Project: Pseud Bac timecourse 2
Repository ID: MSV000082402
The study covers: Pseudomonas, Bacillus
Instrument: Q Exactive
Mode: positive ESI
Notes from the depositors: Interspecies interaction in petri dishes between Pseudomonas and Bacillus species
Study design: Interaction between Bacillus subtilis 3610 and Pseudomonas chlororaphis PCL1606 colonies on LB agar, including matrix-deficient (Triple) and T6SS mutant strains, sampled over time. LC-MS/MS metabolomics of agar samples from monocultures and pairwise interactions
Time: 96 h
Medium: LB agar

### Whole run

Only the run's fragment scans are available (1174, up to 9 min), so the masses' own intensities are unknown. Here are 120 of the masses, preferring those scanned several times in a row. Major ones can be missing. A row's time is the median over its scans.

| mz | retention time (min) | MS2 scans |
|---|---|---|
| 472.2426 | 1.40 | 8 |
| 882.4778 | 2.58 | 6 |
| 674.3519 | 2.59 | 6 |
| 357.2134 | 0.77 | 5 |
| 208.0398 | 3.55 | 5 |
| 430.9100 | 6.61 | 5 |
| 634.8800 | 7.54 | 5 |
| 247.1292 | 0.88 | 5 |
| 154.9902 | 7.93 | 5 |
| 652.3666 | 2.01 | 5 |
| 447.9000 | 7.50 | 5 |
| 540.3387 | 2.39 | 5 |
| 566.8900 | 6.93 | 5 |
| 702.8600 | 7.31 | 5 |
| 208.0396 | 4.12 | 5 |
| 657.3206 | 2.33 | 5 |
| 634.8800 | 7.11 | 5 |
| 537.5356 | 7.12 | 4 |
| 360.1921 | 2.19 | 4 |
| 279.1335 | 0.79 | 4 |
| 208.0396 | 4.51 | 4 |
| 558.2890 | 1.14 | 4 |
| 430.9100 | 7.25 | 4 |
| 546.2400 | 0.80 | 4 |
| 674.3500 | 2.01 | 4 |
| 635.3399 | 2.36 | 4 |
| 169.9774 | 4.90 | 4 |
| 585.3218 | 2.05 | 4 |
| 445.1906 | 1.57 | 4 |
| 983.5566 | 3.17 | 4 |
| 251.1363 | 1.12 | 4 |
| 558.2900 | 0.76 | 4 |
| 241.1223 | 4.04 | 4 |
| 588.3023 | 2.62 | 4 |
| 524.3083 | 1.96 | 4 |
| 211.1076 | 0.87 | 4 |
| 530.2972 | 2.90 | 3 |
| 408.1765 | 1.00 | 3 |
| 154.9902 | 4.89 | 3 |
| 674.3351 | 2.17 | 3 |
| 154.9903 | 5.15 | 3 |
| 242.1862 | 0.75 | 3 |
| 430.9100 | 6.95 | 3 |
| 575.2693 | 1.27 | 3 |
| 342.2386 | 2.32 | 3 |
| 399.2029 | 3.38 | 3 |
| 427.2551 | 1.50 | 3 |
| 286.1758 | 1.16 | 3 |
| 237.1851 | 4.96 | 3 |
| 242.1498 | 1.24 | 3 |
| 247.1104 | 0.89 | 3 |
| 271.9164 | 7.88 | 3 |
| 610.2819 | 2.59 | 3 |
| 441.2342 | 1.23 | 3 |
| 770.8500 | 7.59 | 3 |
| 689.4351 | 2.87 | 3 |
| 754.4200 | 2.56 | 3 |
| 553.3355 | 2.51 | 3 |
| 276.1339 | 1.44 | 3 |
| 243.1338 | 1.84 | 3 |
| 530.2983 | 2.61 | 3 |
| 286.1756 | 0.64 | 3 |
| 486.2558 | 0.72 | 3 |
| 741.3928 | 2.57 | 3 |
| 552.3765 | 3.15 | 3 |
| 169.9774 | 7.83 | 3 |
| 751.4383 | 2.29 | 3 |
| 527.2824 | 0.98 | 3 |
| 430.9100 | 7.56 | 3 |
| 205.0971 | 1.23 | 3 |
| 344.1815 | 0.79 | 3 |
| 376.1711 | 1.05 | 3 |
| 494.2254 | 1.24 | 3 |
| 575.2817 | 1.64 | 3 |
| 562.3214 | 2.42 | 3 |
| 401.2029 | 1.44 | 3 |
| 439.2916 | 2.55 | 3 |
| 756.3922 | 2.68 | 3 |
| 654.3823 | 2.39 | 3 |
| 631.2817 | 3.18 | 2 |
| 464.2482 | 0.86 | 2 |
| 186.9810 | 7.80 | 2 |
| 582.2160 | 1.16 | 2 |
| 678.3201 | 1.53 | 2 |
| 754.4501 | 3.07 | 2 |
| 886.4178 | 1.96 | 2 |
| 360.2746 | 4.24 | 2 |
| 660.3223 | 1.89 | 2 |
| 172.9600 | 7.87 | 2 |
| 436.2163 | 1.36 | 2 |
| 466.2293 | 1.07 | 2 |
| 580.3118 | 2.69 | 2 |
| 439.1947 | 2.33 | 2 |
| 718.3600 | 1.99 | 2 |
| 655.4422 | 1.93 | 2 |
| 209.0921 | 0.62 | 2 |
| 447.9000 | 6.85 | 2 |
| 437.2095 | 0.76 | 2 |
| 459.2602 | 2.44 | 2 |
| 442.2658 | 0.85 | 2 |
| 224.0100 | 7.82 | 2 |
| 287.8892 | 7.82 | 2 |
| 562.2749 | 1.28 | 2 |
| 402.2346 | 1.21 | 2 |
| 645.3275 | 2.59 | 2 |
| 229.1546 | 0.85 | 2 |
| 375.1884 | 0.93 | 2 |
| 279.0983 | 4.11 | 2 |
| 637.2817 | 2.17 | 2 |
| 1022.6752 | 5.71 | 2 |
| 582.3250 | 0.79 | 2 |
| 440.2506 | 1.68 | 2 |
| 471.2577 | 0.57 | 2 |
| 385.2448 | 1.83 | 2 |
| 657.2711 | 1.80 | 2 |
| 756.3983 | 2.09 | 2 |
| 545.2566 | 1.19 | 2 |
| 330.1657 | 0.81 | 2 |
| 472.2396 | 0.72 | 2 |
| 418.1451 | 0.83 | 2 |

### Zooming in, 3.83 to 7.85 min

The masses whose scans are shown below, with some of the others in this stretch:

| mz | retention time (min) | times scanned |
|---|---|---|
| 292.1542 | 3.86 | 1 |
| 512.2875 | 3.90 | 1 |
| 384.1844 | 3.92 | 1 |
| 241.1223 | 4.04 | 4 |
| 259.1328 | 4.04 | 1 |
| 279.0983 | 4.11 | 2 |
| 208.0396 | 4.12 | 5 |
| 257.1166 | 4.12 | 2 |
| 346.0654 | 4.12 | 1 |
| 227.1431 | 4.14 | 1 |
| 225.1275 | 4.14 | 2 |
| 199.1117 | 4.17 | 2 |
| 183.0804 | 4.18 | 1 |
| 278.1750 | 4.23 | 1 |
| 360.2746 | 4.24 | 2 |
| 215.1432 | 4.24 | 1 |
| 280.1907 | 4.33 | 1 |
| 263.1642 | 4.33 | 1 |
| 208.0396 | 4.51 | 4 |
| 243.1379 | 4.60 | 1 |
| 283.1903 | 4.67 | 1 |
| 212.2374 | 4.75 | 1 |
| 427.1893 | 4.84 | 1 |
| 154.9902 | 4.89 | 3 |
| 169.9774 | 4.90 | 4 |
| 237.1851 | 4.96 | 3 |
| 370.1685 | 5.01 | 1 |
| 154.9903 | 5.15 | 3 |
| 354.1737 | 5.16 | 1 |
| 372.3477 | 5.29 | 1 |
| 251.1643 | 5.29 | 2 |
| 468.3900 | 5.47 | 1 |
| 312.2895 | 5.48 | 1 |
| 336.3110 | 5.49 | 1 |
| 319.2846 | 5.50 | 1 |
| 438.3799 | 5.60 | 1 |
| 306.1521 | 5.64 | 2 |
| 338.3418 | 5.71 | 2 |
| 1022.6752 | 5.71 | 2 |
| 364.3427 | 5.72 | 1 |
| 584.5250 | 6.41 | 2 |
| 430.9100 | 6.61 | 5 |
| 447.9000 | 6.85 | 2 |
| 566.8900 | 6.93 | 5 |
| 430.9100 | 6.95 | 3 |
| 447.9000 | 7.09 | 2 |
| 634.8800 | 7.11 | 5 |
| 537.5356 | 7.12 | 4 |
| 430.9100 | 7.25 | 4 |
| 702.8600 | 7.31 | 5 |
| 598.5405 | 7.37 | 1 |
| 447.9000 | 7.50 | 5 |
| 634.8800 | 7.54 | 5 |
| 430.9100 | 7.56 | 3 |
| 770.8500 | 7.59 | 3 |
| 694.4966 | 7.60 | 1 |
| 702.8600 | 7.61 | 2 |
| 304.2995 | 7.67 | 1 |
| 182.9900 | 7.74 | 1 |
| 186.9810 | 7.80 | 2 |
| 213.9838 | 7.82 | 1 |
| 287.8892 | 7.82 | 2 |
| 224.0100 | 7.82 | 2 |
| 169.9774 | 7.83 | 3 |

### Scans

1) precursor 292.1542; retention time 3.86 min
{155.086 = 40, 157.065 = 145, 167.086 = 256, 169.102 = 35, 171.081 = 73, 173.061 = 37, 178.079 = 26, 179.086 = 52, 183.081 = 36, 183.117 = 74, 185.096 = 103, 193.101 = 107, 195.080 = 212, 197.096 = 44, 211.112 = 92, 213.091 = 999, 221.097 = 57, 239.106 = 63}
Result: C16H22NO4+; most likely C16H18O4 as [M+NH4]+. No structure assigned. Estimated probability 0.93.
Fragment ions: 155.086: C12H11+ loss of C4H11NO4 | 157.065: C11H9O+ loss of C5H13NO3 | 167.086: C13H11+ | 171.081: C12H11O+ loss of C4H11NO3 | 179.086: C14H11+ | 183.117: C14H15+ loss of C2H7NO4 | 185.096: C13H13O+ loss of C3H9NO3 | 193.101: C15H13+ | 195.080: C14H11O+ | 197.096: C14H13O+ | 211.112: C15H15O+ | 213.091: C14H13O2+ | 221.097: C16H13O+ | 239.106: C16H15O2+ loss of 2 H2O + NH3

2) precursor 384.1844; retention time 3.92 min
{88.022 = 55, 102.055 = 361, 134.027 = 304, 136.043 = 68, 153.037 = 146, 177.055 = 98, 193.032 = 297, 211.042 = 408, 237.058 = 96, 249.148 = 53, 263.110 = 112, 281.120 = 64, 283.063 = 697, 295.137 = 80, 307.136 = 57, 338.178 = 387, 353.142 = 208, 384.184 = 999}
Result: Ion formula probably C19H30NO5S+. Estimated probability 0.65.
Fragment ions: 88.022: C3H6NS+ | 102.055: C4H8NO2+ | 134.027: C4H8NO2S+ | 136.043: C4H10NO2S+ | 153.037: C8H9OS+ | 177.055: C10H9O3+ | 193.032: C10H9O2S+ loss of C9H21NO3 | 211.042: C10H11O3S+ loss of C9H19NO2 | 237.058: C12H13O3S+ loss of C7H17NO2 | 249.148: C15H21O3+ loss of C4H9NO2S | 263.110: C15H19O2S+ loss of C4H11NO3 | 281.120: C15H21O3S+ loss of C4H9NO2 | 283.063: C13H15O5S+ loss of C6H15N | 295.137: C16H23O3S+ loss of C3H7NO2 | 307.136: C17H23O3S+ loss of C2H7NO2 | 338.178: C18H28NO3S+ loss of CH2O2 | 353.142: C18H25O5S+ loss of CH5N | 384.184: C19H30NO5S+ (precursor)

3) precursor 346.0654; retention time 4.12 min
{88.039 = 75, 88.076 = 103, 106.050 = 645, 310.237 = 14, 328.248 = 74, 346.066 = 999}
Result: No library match. Candidate ion formulas, none certain: C14H17N3NaO2S2+ 0.20. Low-mass fragments fit 106.050 C3H8NO3+, 88.076 C4H10NO+, 88.039 C3H6NO2+.

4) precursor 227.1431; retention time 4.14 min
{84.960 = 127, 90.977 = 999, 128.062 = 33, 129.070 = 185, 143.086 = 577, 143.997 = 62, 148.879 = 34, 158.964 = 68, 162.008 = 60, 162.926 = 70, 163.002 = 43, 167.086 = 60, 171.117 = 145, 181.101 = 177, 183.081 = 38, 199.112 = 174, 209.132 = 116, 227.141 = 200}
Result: Ion formula probably C16H19O+. Estimated probability 0.51.
Fragment ions: 129.070: C10H9+ loss of C6H10O | 143.086: C11H11+ loss of C5H8O | 167.086: C13H11+ loss of C3H8O | 171.117: C13H15+ loss of C3H4O | 181.101: C14H13+ loss of C2H6O | 199.112: C14H15O+ loss of C2H4 | 209.132: C16H17+ loss of H2O | 227.141: C16H19O+ (precursor)

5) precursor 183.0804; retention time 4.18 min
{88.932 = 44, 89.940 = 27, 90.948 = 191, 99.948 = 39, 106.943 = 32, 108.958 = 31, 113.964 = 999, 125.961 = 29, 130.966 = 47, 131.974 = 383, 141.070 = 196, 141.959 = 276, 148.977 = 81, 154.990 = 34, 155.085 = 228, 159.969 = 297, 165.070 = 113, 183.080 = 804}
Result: Ion formula probably C13H11O+. Much of the strong signal is not assigned to this ion.

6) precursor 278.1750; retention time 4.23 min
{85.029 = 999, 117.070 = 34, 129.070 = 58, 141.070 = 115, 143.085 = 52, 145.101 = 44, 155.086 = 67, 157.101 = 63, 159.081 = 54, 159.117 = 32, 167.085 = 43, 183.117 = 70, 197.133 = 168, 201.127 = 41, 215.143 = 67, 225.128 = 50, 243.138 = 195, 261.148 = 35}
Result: The ion is C16H24NO3+. Estimated probability 1.00.
Fragment ions: 85.029: C4H5O2+ loss of C12H19NO | 129.070: C10H9+ loss of C6H15NO3 | 141.070: C11H9+ | 143.085: C11H11+ loss of C5H13NO3 | 145.101: C11H13+ loss of C5H11NO3 | 157.101: C12H13+ loss of C4H11NO3 | 159.081: C11H11O+ loss of C5H13NO2 | 167.085: C13H11+ | 183.117: C14H15+ | 197.133: C15H17+ | 201.127: C14H17O+ loss of C2H7NO2 | 215.143: C15H19O+ loss of CH5NO2 | 225.128: C16H17O+ loss of 2 H2O + NH3 | 243.138: C16H19O2+ loss of H2O + NH3

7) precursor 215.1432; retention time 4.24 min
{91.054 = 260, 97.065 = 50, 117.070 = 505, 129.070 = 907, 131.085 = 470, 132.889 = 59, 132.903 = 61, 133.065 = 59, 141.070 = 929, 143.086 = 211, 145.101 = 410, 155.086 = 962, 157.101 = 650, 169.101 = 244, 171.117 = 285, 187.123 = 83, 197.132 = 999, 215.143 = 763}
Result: The ion is C15H19O+. Estimated probability 1.00.
Fragment ions: 91.054: C7H7+ loss of C8H12O | 97.065: C6H9O+ loss of C9H10 | 117.070: C9H9+ loss of C6H10O | 129.070: C10H9+ loss of C5H10O | 131.085: C10H11+ loss of C5H8O | 133.065: C9H9O+ loss of C6H10 | 141.070: C11H9+ loss of C4H10O | 143.086: C11H11+ loss of C4H8O | 145.101: C11H13+ loss of C4H6O | 155.086: C12H11+ loss of C3H8O | 157.101: C12H13+ loss of C3H6O | 169.101: C13H13+ loss of C2H6O | 171.117: C13H15+ loss of C2H4O | 197.132: C15H17+ loss of H2O | 215.143: C15H19O+ (precursor)

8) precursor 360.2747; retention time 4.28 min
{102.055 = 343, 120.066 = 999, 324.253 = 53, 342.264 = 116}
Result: C19H38NO5+; most likely C19H37NO5 as [M+H]+. No structure assigned. Estimated probability 0.99. Likely class: Carboxylic acids and derivatives.
Structure candidates for C19H37NO5 [M+H]+, most likely first: CC(O)C(NC(=O)CCCCCCCCCCCCCCO)C(=O)O (in silico) 9% | CCCCCCCCCCCCC(O)CC(=O)NC(C(=O)O)C(C)O (in silico) 5% | 4-hydroxy-2-(3-hydroxypentadecanoylamino)butanoic acid, CCCCCCCCCCCCC(O)CC(=O)NC(CCO)C(=O)O (in silico) 3% | none of these 83%
Fragment ions: 102.055: C4H8NO2+ | 120.066: C4H10NO3+ | 324.253: C19H34NO3+ loss of 2 H2O | 342.264: C19H36NO4+ loss of H2O

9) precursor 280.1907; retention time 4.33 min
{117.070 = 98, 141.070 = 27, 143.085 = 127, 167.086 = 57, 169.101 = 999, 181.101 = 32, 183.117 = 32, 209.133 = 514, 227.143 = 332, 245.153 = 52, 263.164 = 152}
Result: The ion is C16H26NO3+. Estimated probability 0.99.
Fragment ions: 117.070: C9H9+ loss of C7H17NO3 | 143.085: C11H11+ | 167.086: C13H11+ | 169.101: C13H13+ | 209.133: C16H17+ | 227.143: C16H19O+ loss of 2 H2O + NH3 | 245.153: C16H21O2+ loss of H2O + NH3 | 263.164: C16H23O3+ loss of NH3

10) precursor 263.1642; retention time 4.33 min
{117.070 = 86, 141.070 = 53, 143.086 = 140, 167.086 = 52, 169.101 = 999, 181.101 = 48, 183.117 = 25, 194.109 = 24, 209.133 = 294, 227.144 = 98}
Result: The ion is C16H23O3+. Estimated probability 1.00.
Fragment ions: 117.070: C9H9+ loss of C7H14O3 | 141.070: C11H9+ | 143.086: C11H11+ loss of C5H12O3 | 167.086: C13H11+ | 169.101: C13H13+ | 181.101: C14H13+ | 209.133: C16H17+ loss of 3 H2O | 227.144: C16H19O+ loss of 2 H2O

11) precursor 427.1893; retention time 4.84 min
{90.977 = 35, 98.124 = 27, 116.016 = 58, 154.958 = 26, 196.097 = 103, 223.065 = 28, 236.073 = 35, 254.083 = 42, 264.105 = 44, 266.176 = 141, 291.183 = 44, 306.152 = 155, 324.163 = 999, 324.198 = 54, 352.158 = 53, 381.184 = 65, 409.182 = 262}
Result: C20H31N2O6S+; most likely C20H30N2O6S as [M+H]+. No structure assigned. Estimated probability 0.97.
Fragment ions: 116.016: C4H6NOS+ | 196.097: C10H14NO3+ | 264.105: C14H18NO2S+ loss of C6H13NO4 | 266.176: C15H24NO3+ loss of C5H7NO3S | 306.152: C17H24NO2S+ loss of C3H7NO4 | 324.163: C17H26NO3S+ loss of C3H5NO3 | 324.198: C18H30NO2S+ loss of C2HNO4 | 352.158: C18H26NO4S+ loss of C2H5NO2 | 381.184: C19H29N2O4S+ loss of CH2O2

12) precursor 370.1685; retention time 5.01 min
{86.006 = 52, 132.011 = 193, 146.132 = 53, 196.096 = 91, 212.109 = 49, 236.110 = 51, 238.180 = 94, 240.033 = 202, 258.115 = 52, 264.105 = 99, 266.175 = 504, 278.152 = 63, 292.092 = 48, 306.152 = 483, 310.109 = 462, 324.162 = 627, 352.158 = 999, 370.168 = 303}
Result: C18H28NO5S+; most likely C18H27NO5S as [M+H]+. No structure assigned. Estimated probability 0.98.
Fragment ions: 86.006: C3H4NS+ | 132.011: C4H6NO2S+ | 196.096: C10H14NO3+ loss of C8H14O2S | 236.110: C13H18NOS+ loss of C5H10O4 | 238.180: C14H24NO2+ loss of C4H4O3S | 240.033: C10H10NO4S+ loss of C8H18O | 258.115: C12H20NO3S+ loss of C6H8O2 | 264.105: C14H18NO2S+ loss of C4H10O3 | 266.175: C15H24NO3+ loss of C3H4O2S | 306.152: C17H24NO2S+ loss of CH2O2 + H2O | 324.162: C17H26NO3S+ loss of CH2O2 | 352.158: C18H26NO4S+ loss of H2O | 370.168: C18H28NO5S+ (precursor)

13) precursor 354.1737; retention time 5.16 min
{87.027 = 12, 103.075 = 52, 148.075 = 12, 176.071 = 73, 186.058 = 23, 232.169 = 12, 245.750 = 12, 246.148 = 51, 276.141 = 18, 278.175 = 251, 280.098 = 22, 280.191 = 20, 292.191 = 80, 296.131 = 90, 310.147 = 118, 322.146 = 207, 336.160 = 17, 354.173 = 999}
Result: C18H28NO4S+; most likely C18H27NO4S as [M+H]+. No structure assigned. Estimated probability 0.86.
Fragment ions: 87.027: C4H7S+ | 103.075: C5H11O2+ | 148.075: C9H10NO+ | 176.071: C10H10NO2+ loss of C8H18O2S | 186.058: C8H12NO2S+ loss of C10H16O2 | 232.169: C15H22NO+ loss of C3H6O3S | 246.148: C15H20NO2+ loss of C3H8O2S | 276.141: C16H22NOS+ loss of C2H6O3 | 278.175: C16H24NO3+ loss of C2H4OS | 280.191: C16H26NO3+ loss of C2H2OS | 292.191: C17H26NO3+ loss of CH2OS | 296.131: C15H22NO3S+ loss of C3H6O | 310.147: C16H24NO3S+ loss of C2H4O | 322.146: C17H24NO3S+ loss of CH4O | 354.173: C18H28NO4S+ (precursor)

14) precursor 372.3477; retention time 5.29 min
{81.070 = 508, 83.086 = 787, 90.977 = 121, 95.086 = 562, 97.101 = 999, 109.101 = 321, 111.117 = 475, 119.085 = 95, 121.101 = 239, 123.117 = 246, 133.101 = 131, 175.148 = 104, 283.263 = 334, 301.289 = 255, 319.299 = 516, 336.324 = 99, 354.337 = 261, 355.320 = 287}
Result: The ion is C22H46NO3+. Estimated probability 1.00.
Fragment ions: 81.070: C6H9+ | 83.086: C6H11+ | 95.086: C7H11+ | 97.101: C7H13+ | 109.101: C8H13+ | 111.117: C8H15+ | 119.085: C9H11+ | 121.101: C9H13+ | 123.117: C9H15+ | 133.101: C10H13+ | 175.148: C13H19+ | 283.263: C18H35O2+ loss of C4H11NO | 301.289: C22H37+ | 319.299: C22H39O+ loss of 2 H2O + NH3 | 354.337: C22H44NO2+ loss of H2O | 355.320: C22H43O3+ loss of NH3

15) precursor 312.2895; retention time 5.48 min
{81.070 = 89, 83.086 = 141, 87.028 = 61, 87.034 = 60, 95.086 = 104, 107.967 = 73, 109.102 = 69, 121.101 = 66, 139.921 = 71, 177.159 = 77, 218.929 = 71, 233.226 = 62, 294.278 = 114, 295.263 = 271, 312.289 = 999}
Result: The ion is C19H38NO2+. Estimated probability 1.00.
Fragment ions: 81.070: C6H9+ | 83.086: C6H11+ | 95.086: C7H11+ | 109.102: C8H13+ | 121.101: C9H13+ | 233.226: C17H29+ | 295.263: C19H35O2+ loss of NH3 | 312.289: C19H38NO2+ (precursor)

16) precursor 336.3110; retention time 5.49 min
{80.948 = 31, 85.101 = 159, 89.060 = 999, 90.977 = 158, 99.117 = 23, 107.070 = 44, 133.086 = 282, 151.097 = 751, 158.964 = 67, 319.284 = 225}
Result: Likely Triethylene Glycol Monododecyl Ether, CCCCCCCCCCCCOCCOCCOCCO or a close isomer (C18H38O4, [M+NH4]+). Estimated probability 0.72.
Fragment ions: 85.101: C6H13+ | 107.070: C4H11O3+ | 151.097: C6H15O4+ loss of C12H27N | 319.284: C18H39O4+ loss of NH3

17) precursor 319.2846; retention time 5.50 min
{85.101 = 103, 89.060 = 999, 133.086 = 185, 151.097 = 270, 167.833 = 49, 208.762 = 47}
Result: Elutes with scan 16, and together they fit one molecule, C18H38O4, as [M+NH4]+ there and [M+H]+ here. The ion is then C18H39O4+.
Fragment ions: 85.101: C6H13+ | 151.097: C6H15O4+ loss of C12H24

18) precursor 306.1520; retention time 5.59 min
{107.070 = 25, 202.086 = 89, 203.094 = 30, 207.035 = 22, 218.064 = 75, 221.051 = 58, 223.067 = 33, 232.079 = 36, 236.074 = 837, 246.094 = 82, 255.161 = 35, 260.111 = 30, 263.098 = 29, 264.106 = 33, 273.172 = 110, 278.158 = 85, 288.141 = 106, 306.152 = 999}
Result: Formula C17H23NO2S ([M+H]+), rings plus double bonds: 7. No structure assigned.
Fragment ions: 202.086: C12H12NO2+ loss of C5H12S | 218.064: C12H12NOS+ loss of C5H12O | 232.079: C13H14NOS+ loss of C4H10O | 236.074: C12H14NO2S+ loss of C5H10 | 246.094: C14H16NOS+ loss of C3H8O | 273.172: C17H23NO2+• | 278.158: C16H24NOS+ loss of CO | 288.141: C17H22NOS+ loss of H2O | 306.152: C17H24NO2S+ (precursor)

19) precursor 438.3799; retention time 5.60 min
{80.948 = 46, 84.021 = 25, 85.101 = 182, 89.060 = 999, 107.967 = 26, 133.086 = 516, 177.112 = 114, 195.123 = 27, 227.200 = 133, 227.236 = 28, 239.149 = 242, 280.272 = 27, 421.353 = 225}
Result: C23H52NO6+; most likely C23H48O6 as [M+NH4]+. No structure assigned. Estimated probability 0.96.
Fragment ions: 85.101: C6H13+ | 227.200: C14H27O2+ | 239.149: C10H23O6+ loss of C13H29N | 421.353: C23H49O6+ loss of NH3

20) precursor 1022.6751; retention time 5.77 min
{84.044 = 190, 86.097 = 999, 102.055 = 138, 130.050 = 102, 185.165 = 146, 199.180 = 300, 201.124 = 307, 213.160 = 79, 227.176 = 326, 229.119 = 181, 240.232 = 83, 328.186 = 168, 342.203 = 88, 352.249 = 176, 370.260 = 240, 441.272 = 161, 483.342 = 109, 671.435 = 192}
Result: C52H92N7O13+; most likely C52H91N7O13 as [M+H]+. No structure assigned. Estimated probability 0.98.
Structure candidates for C52H91N7O13 [M+H]+, most likely first: CC(C)CCCCCCCCCC1CC(=O)NC(CCC(=O)O)C(=O)NC(CC(C)C)C(=O)NC(CC(C)C)C(=O)NC(C(C)C)C(=O)NC(CC(=O)O)C(=O)NC(CC(C)C)C(=O)NC(C(C)C)C(=O)O1 44% | CCC(C)CCCCCCCCC1CC(=O)NC(CCC(=O)O)C(=O)NC(CC(C)C)C(=O)NC(CC(C)C)C(=O)NC(C(C)C)C(=O)NC(CC(=O)O)C(=O)NC(CC(C)C)C(=O)NC(C(C)C)C(=O)O1 12% | CCCCCCCCCCCCCC1OC(=O)C(CC(C)C)NC(=O)C(CC(C)C)NC(=O)C(CC(=O)O)NC(=O)C(C(C)C)NC(=O)C(CC(C)C)NC(=O)C(C(C)C)NC(=O)C(CCC(=O)O)NC1=O 4% | none of these 40%
Fragment ions: 84.044: C4H6NO+ | 86.097: C5H12N+ | 102.055: C4H8NO2+ | 130.050: C5H8NO3+ | 185.165: C10H21N2O+ | 199.180: C11H23N2O+ | 201.124: C9H17N2O3+ | 213.160: C11H21N2O2+ | 227.176: C12H23N2O2+ | 229.119: C10H17N2O4+ | 240.232: C15H30NO+ | 328.186: C15H26N3O5+

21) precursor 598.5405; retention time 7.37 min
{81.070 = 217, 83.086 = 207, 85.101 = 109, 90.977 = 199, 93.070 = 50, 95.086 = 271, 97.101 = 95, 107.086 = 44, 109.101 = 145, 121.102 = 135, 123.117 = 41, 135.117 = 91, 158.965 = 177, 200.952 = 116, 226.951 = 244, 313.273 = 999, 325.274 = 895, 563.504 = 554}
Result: [M+NH4]+ of DG 16:0_17:1, C36H68O5 (rule-based lipid annotation).
Fragment ions: 81.070: C6H9+ | 83.086: C6H11+ | 85.101: C6H13+ | 93.070: C7H9+ | 95.086: C7H11+ | 97.101: C7H13+ | 107.086: C8H11+ | 109.101: C8H13+ | 121.102: C9H13+ | 123.117: C9H15+ | 135.117: C10H15+ | 313.273: C19H37O3+ | 325.274: C20H37O3+ | 563.504: C36H67O4+ loss of H2O + NH3

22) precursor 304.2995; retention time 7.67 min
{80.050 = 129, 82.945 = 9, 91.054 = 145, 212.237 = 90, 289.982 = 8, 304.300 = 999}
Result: The ion is C21H38N+. Estimated probability 1.00.
Fragment ions: 80.050: C5H6N+ | 91.054: C7H7+ | 212.237: C14H30N+ loss of C7H8 | 304.300: C21H38N+ (precursor)

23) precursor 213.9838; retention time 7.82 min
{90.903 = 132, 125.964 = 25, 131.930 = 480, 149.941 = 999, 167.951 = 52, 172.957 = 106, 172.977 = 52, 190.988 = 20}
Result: Likely inorganic or metal-containing ion. Estimated probability 0.80.

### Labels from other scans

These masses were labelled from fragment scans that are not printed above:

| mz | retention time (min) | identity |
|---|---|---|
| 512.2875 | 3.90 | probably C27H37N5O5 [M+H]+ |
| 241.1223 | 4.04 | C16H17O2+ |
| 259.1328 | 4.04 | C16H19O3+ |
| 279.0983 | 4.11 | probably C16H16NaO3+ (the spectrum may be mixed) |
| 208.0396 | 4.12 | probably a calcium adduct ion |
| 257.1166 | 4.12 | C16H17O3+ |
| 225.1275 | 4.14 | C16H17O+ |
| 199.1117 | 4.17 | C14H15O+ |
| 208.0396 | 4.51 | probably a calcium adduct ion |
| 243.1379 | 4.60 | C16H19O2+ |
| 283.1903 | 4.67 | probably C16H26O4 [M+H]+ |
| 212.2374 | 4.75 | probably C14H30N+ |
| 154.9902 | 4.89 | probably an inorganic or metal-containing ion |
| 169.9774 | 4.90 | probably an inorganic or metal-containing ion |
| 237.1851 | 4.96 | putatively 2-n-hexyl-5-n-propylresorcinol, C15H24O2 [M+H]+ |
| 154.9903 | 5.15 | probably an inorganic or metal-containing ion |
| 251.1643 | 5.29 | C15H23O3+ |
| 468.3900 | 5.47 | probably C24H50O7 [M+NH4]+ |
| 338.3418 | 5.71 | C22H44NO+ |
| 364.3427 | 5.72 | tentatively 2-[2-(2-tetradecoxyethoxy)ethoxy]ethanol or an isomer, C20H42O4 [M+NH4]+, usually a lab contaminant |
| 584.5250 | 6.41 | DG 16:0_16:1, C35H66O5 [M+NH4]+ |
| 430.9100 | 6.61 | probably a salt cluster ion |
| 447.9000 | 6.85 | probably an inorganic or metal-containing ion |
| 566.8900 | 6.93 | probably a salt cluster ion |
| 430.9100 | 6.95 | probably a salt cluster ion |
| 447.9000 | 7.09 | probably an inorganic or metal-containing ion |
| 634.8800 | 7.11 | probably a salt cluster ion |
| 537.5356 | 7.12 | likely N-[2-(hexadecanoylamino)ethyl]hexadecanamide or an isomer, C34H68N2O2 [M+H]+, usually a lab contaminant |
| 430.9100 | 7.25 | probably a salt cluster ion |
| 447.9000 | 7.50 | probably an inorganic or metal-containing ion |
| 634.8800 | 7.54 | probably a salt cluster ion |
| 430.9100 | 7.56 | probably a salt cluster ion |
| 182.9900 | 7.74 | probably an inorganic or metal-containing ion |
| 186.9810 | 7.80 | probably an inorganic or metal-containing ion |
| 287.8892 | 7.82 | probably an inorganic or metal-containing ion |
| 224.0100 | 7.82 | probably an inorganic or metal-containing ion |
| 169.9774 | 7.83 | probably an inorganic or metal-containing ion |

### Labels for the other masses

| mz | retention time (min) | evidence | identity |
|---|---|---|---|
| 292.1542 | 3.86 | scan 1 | probably C16H18O4 [M+NH4]+ |
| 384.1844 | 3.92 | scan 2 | tentatively C19H30NO5S+ |
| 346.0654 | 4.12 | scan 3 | unknown |
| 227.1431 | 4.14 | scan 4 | tentatively C16H19O+ |
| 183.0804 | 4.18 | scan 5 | tentatively C13H11O+ (the spectrum may be mixed) |
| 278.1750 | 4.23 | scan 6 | C16H24NO3+ |
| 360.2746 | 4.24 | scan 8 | probably C19H37NO5 [M+H]+ |
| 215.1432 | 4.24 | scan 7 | C15H19O+ |
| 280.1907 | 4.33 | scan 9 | C16H26NO3+ |
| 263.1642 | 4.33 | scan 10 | C16H23O3+ |
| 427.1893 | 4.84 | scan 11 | probably C20H30N2O6S [M+H]+ |
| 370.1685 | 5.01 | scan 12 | probably C18H27NO5S [M+H]+ |
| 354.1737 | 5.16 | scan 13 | probably C18H27NO4S [M+H]+ |
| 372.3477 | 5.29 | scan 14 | C22H46NO3+ |
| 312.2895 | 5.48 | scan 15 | C19H38NO2+ |
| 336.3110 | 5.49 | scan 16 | likely Triethylene Glycol Monododecyl Ether or an isomer, C18H38O4 [M+NH4]+, usually a lab contaminant |
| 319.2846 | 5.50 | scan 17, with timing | probably [M+H]+ of the molecule that gives 336.3110 (likely Triethylene Glycol Monododecyl Ether or an isomer), usually a lab contaminant |
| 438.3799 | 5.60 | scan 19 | probably C23H48O6 [M+NH4]+ |
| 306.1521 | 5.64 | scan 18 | probably C17H23NO2S [M+H]+ |
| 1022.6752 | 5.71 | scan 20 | probably C52H91N7O13 [M+H]+ |
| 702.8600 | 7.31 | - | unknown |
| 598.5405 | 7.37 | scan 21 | DG 16:0_17:1, C36H68O5 [M+NH4]+ |
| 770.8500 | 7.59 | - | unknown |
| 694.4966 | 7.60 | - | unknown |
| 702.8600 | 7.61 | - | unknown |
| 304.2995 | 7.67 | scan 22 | C21H38N+ |
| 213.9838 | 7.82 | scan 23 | probably an inorganic or metal-containing ion |

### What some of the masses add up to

- At 5.49 min, 2 masses probably come from one molecule, likely Triethylene Glycol Monododecyl Ether or an isomer (C18H38O4), usually a lab contaminant: 336.3110 [M+NH4]+ and 319.2846 [M+H]+.